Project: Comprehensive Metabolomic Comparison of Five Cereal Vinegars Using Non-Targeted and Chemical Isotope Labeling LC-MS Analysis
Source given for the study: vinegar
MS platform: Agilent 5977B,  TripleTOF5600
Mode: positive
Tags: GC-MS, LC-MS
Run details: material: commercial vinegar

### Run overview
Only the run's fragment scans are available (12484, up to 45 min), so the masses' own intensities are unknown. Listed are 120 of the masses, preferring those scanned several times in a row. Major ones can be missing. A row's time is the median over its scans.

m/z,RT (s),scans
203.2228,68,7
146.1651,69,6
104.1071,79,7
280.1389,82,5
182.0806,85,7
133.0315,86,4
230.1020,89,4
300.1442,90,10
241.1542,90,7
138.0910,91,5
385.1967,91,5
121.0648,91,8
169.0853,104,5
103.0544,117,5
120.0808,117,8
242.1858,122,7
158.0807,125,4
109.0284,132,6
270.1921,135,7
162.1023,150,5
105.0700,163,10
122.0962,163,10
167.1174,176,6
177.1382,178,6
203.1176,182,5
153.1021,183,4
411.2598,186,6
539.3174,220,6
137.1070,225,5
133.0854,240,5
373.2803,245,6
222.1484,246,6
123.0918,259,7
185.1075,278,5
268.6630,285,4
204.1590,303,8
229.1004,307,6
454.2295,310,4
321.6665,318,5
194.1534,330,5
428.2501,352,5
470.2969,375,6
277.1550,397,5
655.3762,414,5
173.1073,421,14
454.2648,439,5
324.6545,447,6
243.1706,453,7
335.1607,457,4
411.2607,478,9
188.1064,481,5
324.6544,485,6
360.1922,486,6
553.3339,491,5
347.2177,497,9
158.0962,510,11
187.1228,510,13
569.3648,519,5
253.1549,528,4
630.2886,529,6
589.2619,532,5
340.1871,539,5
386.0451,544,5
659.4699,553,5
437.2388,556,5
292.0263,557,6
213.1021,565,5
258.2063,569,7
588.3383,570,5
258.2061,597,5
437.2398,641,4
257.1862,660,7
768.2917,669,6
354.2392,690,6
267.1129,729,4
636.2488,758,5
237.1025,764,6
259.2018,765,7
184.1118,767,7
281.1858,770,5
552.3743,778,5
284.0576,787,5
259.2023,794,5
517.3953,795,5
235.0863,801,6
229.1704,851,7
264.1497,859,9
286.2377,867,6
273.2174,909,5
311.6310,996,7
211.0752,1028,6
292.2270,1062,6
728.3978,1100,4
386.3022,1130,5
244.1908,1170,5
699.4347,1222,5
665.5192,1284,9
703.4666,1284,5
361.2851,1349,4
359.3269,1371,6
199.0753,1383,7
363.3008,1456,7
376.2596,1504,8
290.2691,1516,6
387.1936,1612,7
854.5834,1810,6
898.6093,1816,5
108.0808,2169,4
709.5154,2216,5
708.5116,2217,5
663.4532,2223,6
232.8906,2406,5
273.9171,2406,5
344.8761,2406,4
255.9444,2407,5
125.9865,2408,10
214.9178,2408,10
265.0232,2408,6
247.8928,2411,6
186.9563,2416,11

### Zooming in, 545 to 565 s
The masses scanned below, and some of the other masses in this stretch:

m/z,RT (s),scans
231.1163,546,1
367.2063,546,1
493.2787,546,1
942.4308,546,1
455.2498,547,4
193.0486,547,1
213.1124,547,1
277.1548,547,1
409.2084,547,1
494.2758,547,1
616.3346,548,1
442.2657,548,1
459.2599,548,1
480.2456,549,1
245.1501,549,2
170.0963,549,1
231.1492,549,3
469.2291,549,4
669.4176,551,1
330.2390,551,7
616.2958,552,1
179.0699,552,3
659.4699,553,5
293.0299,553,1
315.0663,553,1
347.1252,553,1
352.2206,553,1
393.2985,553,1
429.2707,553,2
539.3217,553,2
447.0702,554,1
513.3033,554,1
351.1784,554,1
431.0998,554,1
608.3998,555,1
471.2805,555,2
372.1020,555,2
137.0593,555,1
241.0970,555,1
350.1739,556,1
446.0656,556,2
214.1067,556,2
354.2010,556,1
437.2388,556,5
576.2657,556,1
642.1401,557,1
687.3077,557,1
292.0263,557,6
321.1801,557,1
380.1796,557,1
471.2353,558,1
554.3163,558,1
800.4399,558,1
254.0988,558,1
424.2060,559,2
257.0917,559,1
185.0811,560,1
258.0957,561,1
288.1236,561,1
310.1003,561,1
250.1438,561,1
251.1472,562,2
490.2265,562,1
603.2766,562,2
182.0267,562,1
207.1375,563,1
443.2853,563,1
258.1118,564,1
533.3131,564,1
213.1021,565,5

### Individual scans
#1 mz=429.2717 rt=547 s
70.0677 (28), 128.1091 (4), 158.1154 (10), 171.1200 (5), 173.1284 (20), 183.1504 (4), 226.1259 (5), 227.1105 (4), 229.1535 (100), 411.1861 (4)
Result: Composition C20H37N4O6+; not identified further.
Peak assignments:
229.1535 = C11H21N2O3+
183.1504 = C10H19N2O+
173.1284 = C8H17N2O2+

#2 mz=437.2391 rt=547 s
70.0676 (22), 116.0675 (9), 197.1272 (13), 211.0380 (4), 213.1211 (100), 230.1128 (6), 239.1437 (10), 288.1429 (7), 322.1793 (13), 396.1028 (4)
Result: Composition C21H33N4O6+; not identified further. This ion alone may not settle the call.

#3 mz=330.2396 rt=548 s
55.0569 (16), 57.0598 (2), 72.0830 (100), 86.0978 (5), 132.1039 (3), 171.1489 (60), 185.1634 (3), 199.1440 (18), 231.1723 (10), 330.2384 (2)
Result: Composition C16H32N3O4+; not identified further. This scan alone may not settle the call. Some main peaks are unassigned, so the spectrum may be mixed.

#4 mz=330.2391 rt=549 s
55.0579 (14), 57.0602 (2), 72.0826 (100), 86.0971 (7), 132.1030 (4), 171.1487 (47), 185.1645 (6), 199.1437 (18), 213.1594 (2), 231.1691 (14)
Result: Composition C16H32N3O4+; not identified further. Some main peaks are unassigned, so the spectrum may be mixed.

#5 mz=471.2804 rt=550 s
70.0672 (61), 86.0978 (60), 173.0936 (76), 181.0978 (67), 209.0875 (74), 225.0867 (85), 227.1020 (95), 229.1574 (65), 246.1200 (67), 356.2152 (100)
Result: Ion formula probably C22H39N4O7+.
Peak assignments:
227.1020 = C10H15N2O4+
225.0867 = C10H13N2O4+
209.0875 = C5H13N4O5+
181.0978 = C9H13N2O2+
173.0936 = C10H11N3+•

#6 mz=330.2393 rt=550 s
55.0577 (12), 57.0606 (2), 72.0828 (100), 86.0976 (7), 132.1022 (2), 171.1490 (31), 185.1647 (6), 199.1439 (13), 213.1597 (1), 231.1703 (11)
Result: Composition C16H32N3O4+; not identified further. Some main peaks are unassigned, so the spectrum may be mixed.

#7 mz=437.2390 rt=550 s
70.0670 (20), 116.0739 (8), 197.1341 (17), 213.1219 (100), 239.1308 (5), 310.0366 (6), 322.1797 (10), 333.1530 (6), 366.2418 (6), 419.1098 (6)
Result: Composition C21H33N4O6+; not identified further. This ion alone may not settle the call.
Peak assignments:
213.1219 = C10H17N2O3+

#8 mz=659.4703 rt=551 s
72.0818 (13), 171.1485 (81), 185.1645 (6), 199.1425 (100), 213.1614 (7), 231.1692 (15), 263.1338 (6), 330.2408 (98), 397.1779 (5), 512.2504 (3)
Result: Composition C32H63N6O8+; not identified further.
Peak assignments:
263.1338 = C9H19N4O5+
213.1614 = C11H21N2O2+
185.1645 = C10H21N2O+
171.1485 = C9H19N2O+
72.0818 = C4H10N+

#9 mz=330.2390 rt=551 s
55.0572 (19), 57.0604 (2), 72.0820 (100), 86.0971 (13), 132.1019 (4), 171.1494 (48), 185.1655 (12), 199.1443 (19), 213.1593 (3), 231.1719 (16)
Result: Composition C16H32N3O4+; not identified further.

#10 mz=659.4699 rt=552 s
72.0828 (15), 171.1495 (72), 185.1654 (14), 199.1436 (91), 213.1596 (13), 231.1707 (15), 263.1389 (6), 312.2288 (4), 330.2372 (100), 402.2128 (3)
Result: Composition C32H63N6O8+; not identified further.
Peak assignments:
263.1389 = C14H19N2O3+
231.1707 = C11H23N2O3+
213.1596 = C11H21N2O2+
199.1436 = C10H19N2O2+
185.1654 = C10H21N2O+
171.1495 = C9H19N2O+

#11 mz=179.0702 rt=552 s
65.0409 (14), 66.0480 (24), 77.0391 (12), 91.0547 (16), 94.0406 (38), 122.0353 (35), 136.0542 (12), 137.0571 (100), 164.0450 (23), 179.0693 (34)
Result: Ion formula probably C10H11O3+. This spectrum alone may not be enough to confirm it. Some main peaks are unassigned, so the spectrum may be mixed.

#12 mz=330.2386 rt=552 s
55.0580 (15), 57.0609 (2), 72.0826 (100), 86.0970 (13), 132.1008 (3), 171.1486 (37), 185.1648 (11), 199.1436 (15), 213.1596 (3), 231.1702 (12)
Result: Composition C16H32N3O4+; not identified further. Some main peaks are unassigned, so the spectrum may be mixed.

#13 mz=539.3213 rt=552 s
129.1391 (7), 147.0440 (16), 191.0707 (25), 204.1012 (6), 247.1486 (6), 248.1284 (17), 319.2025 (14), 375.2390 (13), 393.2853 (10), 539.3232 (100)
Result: Ion C30H43N4O5+, likely [M+H]+ of C30H42N4O5; structure open.
Peak assignments:
539.3232 = precursor
393.2853 = C21H37N4O3+
375.2390 = C20H31N4O3+
319.2025 = C18H27N2O3+
248.1284 = C14H18NO3+
247.1486 = C19H19+
204.1012 = C12H14NO2+
191.0707 = C11H11O3+
147.0440 = C9H7O2+
129.1391 = C7H17N2+
Candidates for C30H42N4O5 [M+H]+, with the chance of each:
COc1ccc(C=CC(=O)N2CCCCNCCCNC(c3ccc(O)cc3)CC(=O)NCCC2)cc1OC (in silico) 0.13
other 0.87

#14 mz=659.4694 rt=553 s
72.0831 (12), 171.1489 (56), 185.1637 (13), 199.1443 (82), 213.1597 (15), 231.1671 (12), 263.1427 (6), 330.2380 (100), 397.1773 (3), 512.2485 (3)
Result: Composition C32H63N6O8+; not identified further.
Peak assignments:
330.2380 = C16H32N3O4+
263.1427 = C19H19O+
213.1597 = C11H21N2O2+
199.1443 = C10H19N2O2+
171.1489 = C9H19N2O+

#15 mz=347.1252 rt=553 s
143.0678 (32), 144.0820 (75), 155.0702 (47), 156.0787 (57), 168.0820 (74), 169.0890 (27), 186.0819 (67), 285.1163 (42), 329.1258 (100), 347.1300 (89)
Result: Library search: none. Formula: undetermined. Fragments with one fitting formula: 144.0820 C10H10N+.

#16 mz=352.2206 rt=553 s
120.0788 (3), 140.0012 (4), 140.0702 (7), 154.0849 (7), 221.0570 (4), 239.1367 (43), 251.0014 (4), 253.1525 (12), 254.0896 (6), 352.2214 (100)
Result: Ion C16H31N3NaO4+, likely [M+Na]+ of C16H31N3O4; structure open.
Peak assignments:
352.2214 = precursor
253.1525 = C11H22N2NaO3+ (loss of C5H9NO)
239.1367 = C10H20N2NaO3+
154.0849 = C6H13NNaO2+
140.0702 = C7H10NO2+
120.0788 = C6H11NNa+

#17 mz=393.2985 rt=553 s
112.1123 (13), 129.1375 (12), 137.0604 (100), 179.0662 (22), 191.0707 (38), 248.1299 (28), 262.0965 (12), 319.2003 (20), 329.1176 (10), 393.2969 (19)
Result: Ion formula probably C24H41O4+.
Peak assignments:
393.2969 = precursor
191.0707 = C11H11O3+
137.0604 = C8H9O2+
Candidates for C24H40O4 [M+H]+, with the chance of each:
2-(3,4-dihydroxyphenyl)ethyl hexadecanoate, CCCCCCCCCCCCCCCC(=O)OCCc1ccc(O)c(O)c1 0.10
other 0.90

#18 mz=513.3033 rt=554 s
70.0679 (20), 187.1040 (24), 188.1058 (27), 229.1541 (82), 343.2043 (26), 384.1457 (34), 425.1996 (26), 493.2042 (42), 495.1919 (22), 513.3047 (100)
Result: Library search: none. Formula: undetermined.

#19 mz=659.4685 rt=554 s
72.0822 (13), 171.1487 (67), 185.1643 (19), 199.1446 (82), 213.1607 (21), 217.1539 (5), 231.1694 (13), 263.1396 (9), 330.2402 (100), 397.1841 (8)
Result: Elutes with scan 16, and together they fit one molecule, C16H31N3O4, as [M+Na]+ there and [2M+H]+ here. So this ion is probably C32H63N6O8+.
Peak assignments:
263.1396 = C14H19N2O3+
231.1694 = C11H23N2O3+
217.1539 = C10H21N2O3+
213.1607 = C11H21N2O2+
199.1446 = C10H19N2O2+
185.1643 = C10H21N2O+
171.1487 = C9H19N2O+

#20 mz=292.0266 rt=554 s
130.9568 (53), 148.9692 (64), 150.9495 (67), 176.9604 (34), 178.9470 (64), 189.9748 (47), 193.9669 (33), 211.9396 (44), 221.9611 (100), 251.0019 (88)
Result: Likely inorganic or metal-containing ion.

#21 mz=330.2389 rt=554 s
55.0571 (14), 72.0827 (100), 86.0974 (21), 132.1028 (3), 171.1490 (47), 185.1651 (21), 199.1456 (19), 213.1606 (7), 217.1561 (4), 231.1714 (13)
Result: Composition C16H32N3O4+; not identified further.
Peak assignments:
231.1714 = C11H23N2O3+ (loss of C5H9NO)
213.1606 = C11H21N2O2+
199.1456 = C10H19N2O2+
185.1651 = C10H21N2O+
171.1490 = C9H19N2O+
86.0974 = C5H12N+

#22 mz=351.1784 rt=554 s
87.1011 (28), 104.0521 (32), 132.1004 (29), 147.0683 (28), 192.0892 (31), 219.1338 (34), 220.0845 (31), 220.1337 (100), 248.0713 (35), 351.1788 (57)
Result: Ion C14H28N3O5S+, likely [M+H]+ of C14H27N3O5S; structure open. What was isolated is the M+1 isotope of that ion.

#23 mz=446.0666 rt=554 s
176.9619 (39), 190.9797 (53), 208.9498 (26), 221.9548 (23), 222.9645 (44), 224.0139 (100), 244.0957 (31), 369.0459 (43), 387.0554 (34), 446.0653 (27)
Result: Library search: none. Formula candidates: C18H21ClNO8S+ 0.28.

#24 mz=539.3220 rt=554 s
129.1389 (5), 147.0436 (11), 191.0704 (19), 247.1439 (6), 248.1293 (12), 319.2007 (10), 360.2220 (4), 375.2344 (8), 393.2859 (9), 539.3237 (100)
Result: Ion C30H43N4O5+, likely [M+H]+ of C30H42N4O5; structure open.
Peak assignments:
539.3237 = precursor
393.2859 = C21H37N4O3+
375.2344 = C26H31O2+
360.2220 = C24H28N2O+•
319.2007 = C18H27N2O3+
248.1293 = C14H18NO3+
247.1439 = C14H19N2O2+
191.0704 = C11H11O3+
147.0436 = C9H7O2+
129.1389 = C7H17N2+
Candidates for C30H42N4O5 [M+H]+, with the chance of each:
COc1ccc(C=CC(=O)N2CCCCNCCCNC(c3ccc(O)cc3)CC(=O)NCCC2)cc1OC (in silico) 0.13
other 0.87

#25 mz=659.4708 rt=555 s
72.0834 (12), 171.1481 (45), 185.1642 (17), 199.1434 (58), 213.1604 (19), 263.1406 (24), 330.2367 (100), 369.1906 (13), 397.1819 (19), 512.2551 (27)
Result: Comes out with scan 16, and the two masses fit one molecule, C16H31N3O4, as [M+Na]+ there and [2M+H]+ here. So this ion is probably C32H63N6O8+.
Peak assignments:
369.1906 = C19H29O7+
263.1406 = C14H19N2O3+
213.1604 = C11H21N2O2+
199.1434 = C10H19N2O2+
185.1642 = C10H21N2O+

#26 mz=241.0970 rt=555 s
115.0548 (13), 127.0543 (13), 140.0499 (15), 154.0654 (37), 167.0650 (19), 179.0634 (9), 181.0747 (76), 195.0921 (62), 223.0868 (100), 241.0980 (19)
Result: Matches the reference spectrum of 3-(9H-pyrido(3,4-b)indol-1-yl)propanoic acid. Formula C14H12N2O2, ion [M+H]+, structure c1cnc(CCC(=O)O)c2[nH]c3ccccc3c12.
Peak assignments:
241.0980 = precursor
223.0868 = C14H11N2O+ (loss of H2O)
195.0921 = C13H11N2+ (loss of CH2O2)
181.0747 = C12H9N2+ (piece *Cc1nccc2c1[nH]c1ccccc12)
154.0654 = C11H8N+ (loss of C3H5NO2)
140.0499 = C10H6N+
115.0548 = C9H7+

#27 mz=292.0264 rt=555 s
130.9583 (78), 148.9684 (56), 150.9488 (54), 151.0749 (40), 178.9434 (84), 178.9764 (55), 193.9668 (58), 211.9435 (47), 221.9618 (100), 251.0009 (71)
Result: Likely inorganic or metal-containing ion. This scan alone may not settle the call.

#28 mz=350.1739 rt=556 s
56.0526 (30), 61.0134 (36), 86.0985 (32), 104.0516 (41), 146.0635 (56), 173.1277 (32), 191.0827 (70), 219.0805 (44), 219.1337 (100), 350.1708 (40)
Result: Ion C14H28N3O5S+, likely [M+H]+ of C14H27N3O5S; structure open. Likely class: Carboxylic acids and derivatives.
Peak assignments:
350.1708 = precursor
219.1337 = C9H19N2O4+
219.0805 = C8H15N2O3S+
191.0827 = C10H11N2O2+
173.1277 = C8H17N2O2+
146.0635 = C6H12NOS+
Candidates for C14H27N3O5S [M+H]+, with the chance of each:
Met-Ser-Leu, CSCCC(N)C(=O)NC(CO)C(=O)NC(CC(C)C)C(=O)O 0.10
other 0.90

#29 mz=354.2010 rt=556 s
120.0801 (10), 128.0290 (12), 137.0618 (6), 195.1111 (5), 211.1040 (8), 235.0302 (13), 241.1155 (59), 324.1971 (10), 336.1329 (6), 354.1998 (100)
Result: Tentatively Ser-Ile-Leu, CCC(C)C(NC(=O)C(N)CO)C(=O)NC(CC(C)C)C(=O)O or a related isomer (C15H29N3O5, [M+Na]+). Likely class: Carboxylic acids and derivatives. This ion alone may not settle the call.
Peak assignments:
354.1998 = precursor
241.1155 = C9H18N2NaO4+
211.1040 = C8H16N2NaO3+
195.1111 = C8H16N2NaO2+
120.0801 = C8H10N+

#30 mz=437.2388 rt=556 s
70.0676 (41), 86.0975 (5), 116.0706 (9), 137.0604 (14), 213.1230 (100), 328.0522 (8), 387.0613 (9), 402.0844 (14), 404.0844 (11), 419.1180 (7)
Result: Composition C21H33N4O6+; not identified further. This ion alone may not settle the call.
Peak assignments:
213.1230 = C10H17N2O3+
137.0604 = C8H9O2+
116.0706 = C5H10NO2+
86.0975 = C5H12N+

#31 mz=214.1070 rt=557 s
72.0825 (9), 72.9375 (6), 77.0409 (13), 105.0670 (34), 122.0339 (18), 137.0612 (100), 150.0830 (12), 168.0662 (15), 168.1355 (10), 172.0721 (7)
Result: Ion formula probably C10H16NO4+. This ion alone may not settle the call.

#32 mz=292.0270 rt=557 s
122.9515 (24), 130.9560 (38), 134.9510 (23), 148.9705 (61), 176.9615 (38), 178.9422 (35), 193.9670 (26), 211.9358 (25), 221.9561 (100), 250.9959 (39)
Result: Likely inorganic or metal-containing ion. This scan alone may not settle the call.

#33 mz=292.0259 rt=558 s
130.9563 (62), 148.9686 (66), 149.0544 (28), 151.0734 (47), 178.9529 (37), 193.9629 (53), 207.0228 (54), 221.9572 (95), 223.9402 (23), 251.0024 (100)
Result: Likely inorganic or metal-containing ion. This scan alone may not settle the call.

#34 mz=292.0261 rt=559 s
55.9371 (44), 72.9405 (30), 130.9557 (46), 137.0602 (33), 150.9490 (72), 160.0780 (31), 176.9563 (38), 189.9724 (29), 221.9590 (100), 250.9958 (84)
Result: Likely inorganic or metal-containing ion. This scan alone may not settle the call.

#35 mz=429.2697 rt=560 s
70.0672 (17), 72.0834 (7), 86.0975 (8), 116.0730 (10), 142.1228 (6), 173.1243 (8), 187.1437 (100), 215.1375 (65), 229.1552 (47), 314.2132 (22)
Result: Composition C20H37N4O6+; not identified further.
Peak assignments:
229.1552 = C11H21N2O3+
215.1375 = C10H19N2O3+
187.1437 = C9H19N2O2+
142.1228 = C8H16NO+
86.0975 = C5H12N+

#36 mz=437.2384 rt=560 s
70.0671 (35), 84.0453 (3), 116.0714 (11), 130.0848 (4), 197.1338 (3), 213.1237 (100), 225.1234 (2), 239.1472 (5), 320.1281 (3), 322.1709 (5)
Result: Ion C21H33N4O6+, likely [M+H]+ of C21H32N4O6; structure open. Likely class: Polypeptides.
Peak assignments:
213.1237 = C10H17N2O3+
116.0714 = C5H10NO2+
Candidates for C21H32N4O6 [M+H]+, with the chance of each:
CCC(C)C(NC(=O)C1CCC(=O)N1)C(=O)N1CCCC1C(=O)N1CCCC1C(=O)O (in silico) 0.07
CC(C)CC(NC(=O)C1CCC(=O)N1)C(=O)N1CCCC1C(=O)N1CCCC1C(=O)O (in silico) 0.04
other 0.89

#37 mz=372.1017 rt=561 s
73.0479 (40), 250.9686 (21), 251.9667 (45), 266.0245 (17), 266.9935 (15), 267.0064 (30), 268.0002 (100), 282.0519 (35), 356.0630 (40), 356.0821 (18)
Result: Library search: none. Formula: undetermined.

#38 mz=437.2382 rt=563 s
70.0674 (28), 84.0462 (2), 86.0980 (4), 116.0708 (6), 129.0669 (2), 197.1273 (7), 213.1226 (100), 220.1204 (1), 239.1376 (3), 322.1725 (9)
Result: Ion C21H33N4O6+, likely [M+H]+ of C21H32N4O6; structure open.
Peak assignments:
213.1226 = C10H17N2O3+
197.1273 = C10H17N2O2+
116.0708 = C5H10NO2+
Candidates for C21H32N4O6 [M+H]+, with the chance of each:
CCC(C)C(NC(=O)C1CCC(=O)N1)C(=O)N1CCCC1C(=O)N1CCCC1C(=O)O (in silico) 0.07
CC(C)CC(NC(=O)C1CCC(=O)N1)C(=O)N1CCCC1C(=O)N1CCCC1C(=O)O (in silico) 0.04
other 0.89

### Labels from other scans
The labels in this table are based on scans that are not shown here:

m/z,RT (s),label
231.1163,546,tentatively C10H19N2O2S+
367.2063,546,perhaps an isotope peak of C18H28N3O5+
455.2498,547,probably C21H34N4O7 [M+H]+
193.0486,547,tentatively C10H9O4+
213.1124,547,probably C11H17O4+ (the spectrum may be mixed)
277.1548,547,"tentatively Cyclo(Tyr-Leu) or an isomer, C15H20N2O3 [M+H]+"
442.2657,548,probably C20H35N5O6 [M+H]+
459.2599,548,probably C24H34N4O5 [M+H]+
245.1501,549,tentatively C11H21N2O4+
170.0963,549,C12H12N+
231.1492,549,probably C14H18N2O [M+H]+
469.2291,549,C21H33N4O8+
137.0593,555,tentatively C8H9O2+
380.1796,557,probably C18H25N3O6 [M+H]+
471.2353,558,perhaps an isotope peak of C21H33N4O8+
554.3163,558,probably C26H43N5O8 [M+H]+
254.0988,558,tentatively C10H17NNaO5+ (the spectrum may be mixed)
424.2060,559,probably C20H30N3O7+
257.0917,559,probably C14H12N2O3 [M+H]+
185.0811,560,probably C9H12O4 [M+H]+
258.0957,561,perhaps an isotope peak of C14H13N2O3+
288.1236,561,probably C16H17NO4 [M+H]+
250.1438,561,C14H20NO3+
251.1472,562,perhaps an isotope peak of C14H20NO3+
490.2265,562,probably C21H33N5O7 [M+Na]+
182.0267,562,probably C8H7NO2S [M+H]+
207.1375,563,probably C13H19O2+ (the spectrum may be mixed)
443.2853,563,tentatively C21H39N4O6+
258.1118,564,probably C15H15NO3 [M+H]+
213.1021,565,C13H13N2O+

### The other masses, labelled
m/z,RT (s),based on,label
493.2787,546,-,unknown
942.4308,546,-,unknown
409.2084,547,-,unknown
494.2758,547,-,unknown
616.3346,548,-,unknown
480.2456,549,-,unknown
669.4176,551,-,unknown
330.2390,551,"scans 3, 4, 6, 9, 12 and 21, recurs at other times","probably C16H32N3O4+ (the spectrum may be mixed) (perhaps background, or a peak's tail)"
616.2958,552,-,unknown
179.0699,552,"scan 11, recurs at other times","tentatively C10H11O3+ (the spectrum may be mixed) (perhaps background, or a peak's tail)"
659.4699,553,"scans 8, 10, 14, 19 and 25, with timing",probably [2M+H]+ of the molecule that gives 352.2206 (C16H31N3O4)
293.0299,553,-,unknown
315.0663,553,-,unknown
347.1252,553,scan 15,unknown
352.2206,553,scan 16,probably C16H31N3O4 [M+Na]+
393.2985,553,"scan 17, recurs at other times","tentatively C24H41O4+ (perhaps background, or a peak's tail)"
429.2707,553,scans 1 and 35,C20H37N4O6+
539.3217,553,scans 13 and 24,probably C30H42N4O5 [M+H]+
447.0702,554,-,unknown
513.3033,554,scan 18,unknown
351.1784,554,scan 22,perhaps an isotope peak of C14H28N3O5S+
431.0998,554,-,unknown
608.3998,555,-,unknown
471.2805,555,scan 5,tentatively C22H39N4O7+
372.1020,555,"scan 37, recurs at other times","unknown (perhaps background, or a peak's tail)"
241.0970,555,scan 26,"putatively 3-(9H-pyrido(3,4-b)indol-1-yl)propanoic acid, C14H12N2O2 [M+H]+"
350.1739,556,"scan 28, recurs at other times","probably C14H27N3O5S [M+H]+ (perhaps background, or a peak's tail)"
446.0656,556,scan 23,unknown
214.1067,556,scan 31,tentatively C10H16NO4+
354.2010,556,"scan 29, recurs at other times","tentatively Ser-Ile-Leu or an isomer, C15H29N3O5 [M+Na]+ (perhaps background, or a peak's tail)"
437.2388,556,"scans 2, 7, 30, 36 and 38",probably C21H32N4O6 [M+H]+
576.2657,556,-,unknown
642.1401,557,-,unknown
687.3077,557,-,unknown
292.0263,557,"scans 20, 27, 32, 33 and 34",probably an inorganic or metal-containing ion
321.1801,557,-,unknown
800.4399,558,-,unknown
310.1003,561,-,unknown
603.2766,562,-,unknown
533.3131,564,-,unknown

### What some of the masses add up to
- At 553 s, 2 masses probably come from one molecule, C16H31N3O4: 352.2206 [M+Na]+ and 659.4699 [2M+H]+.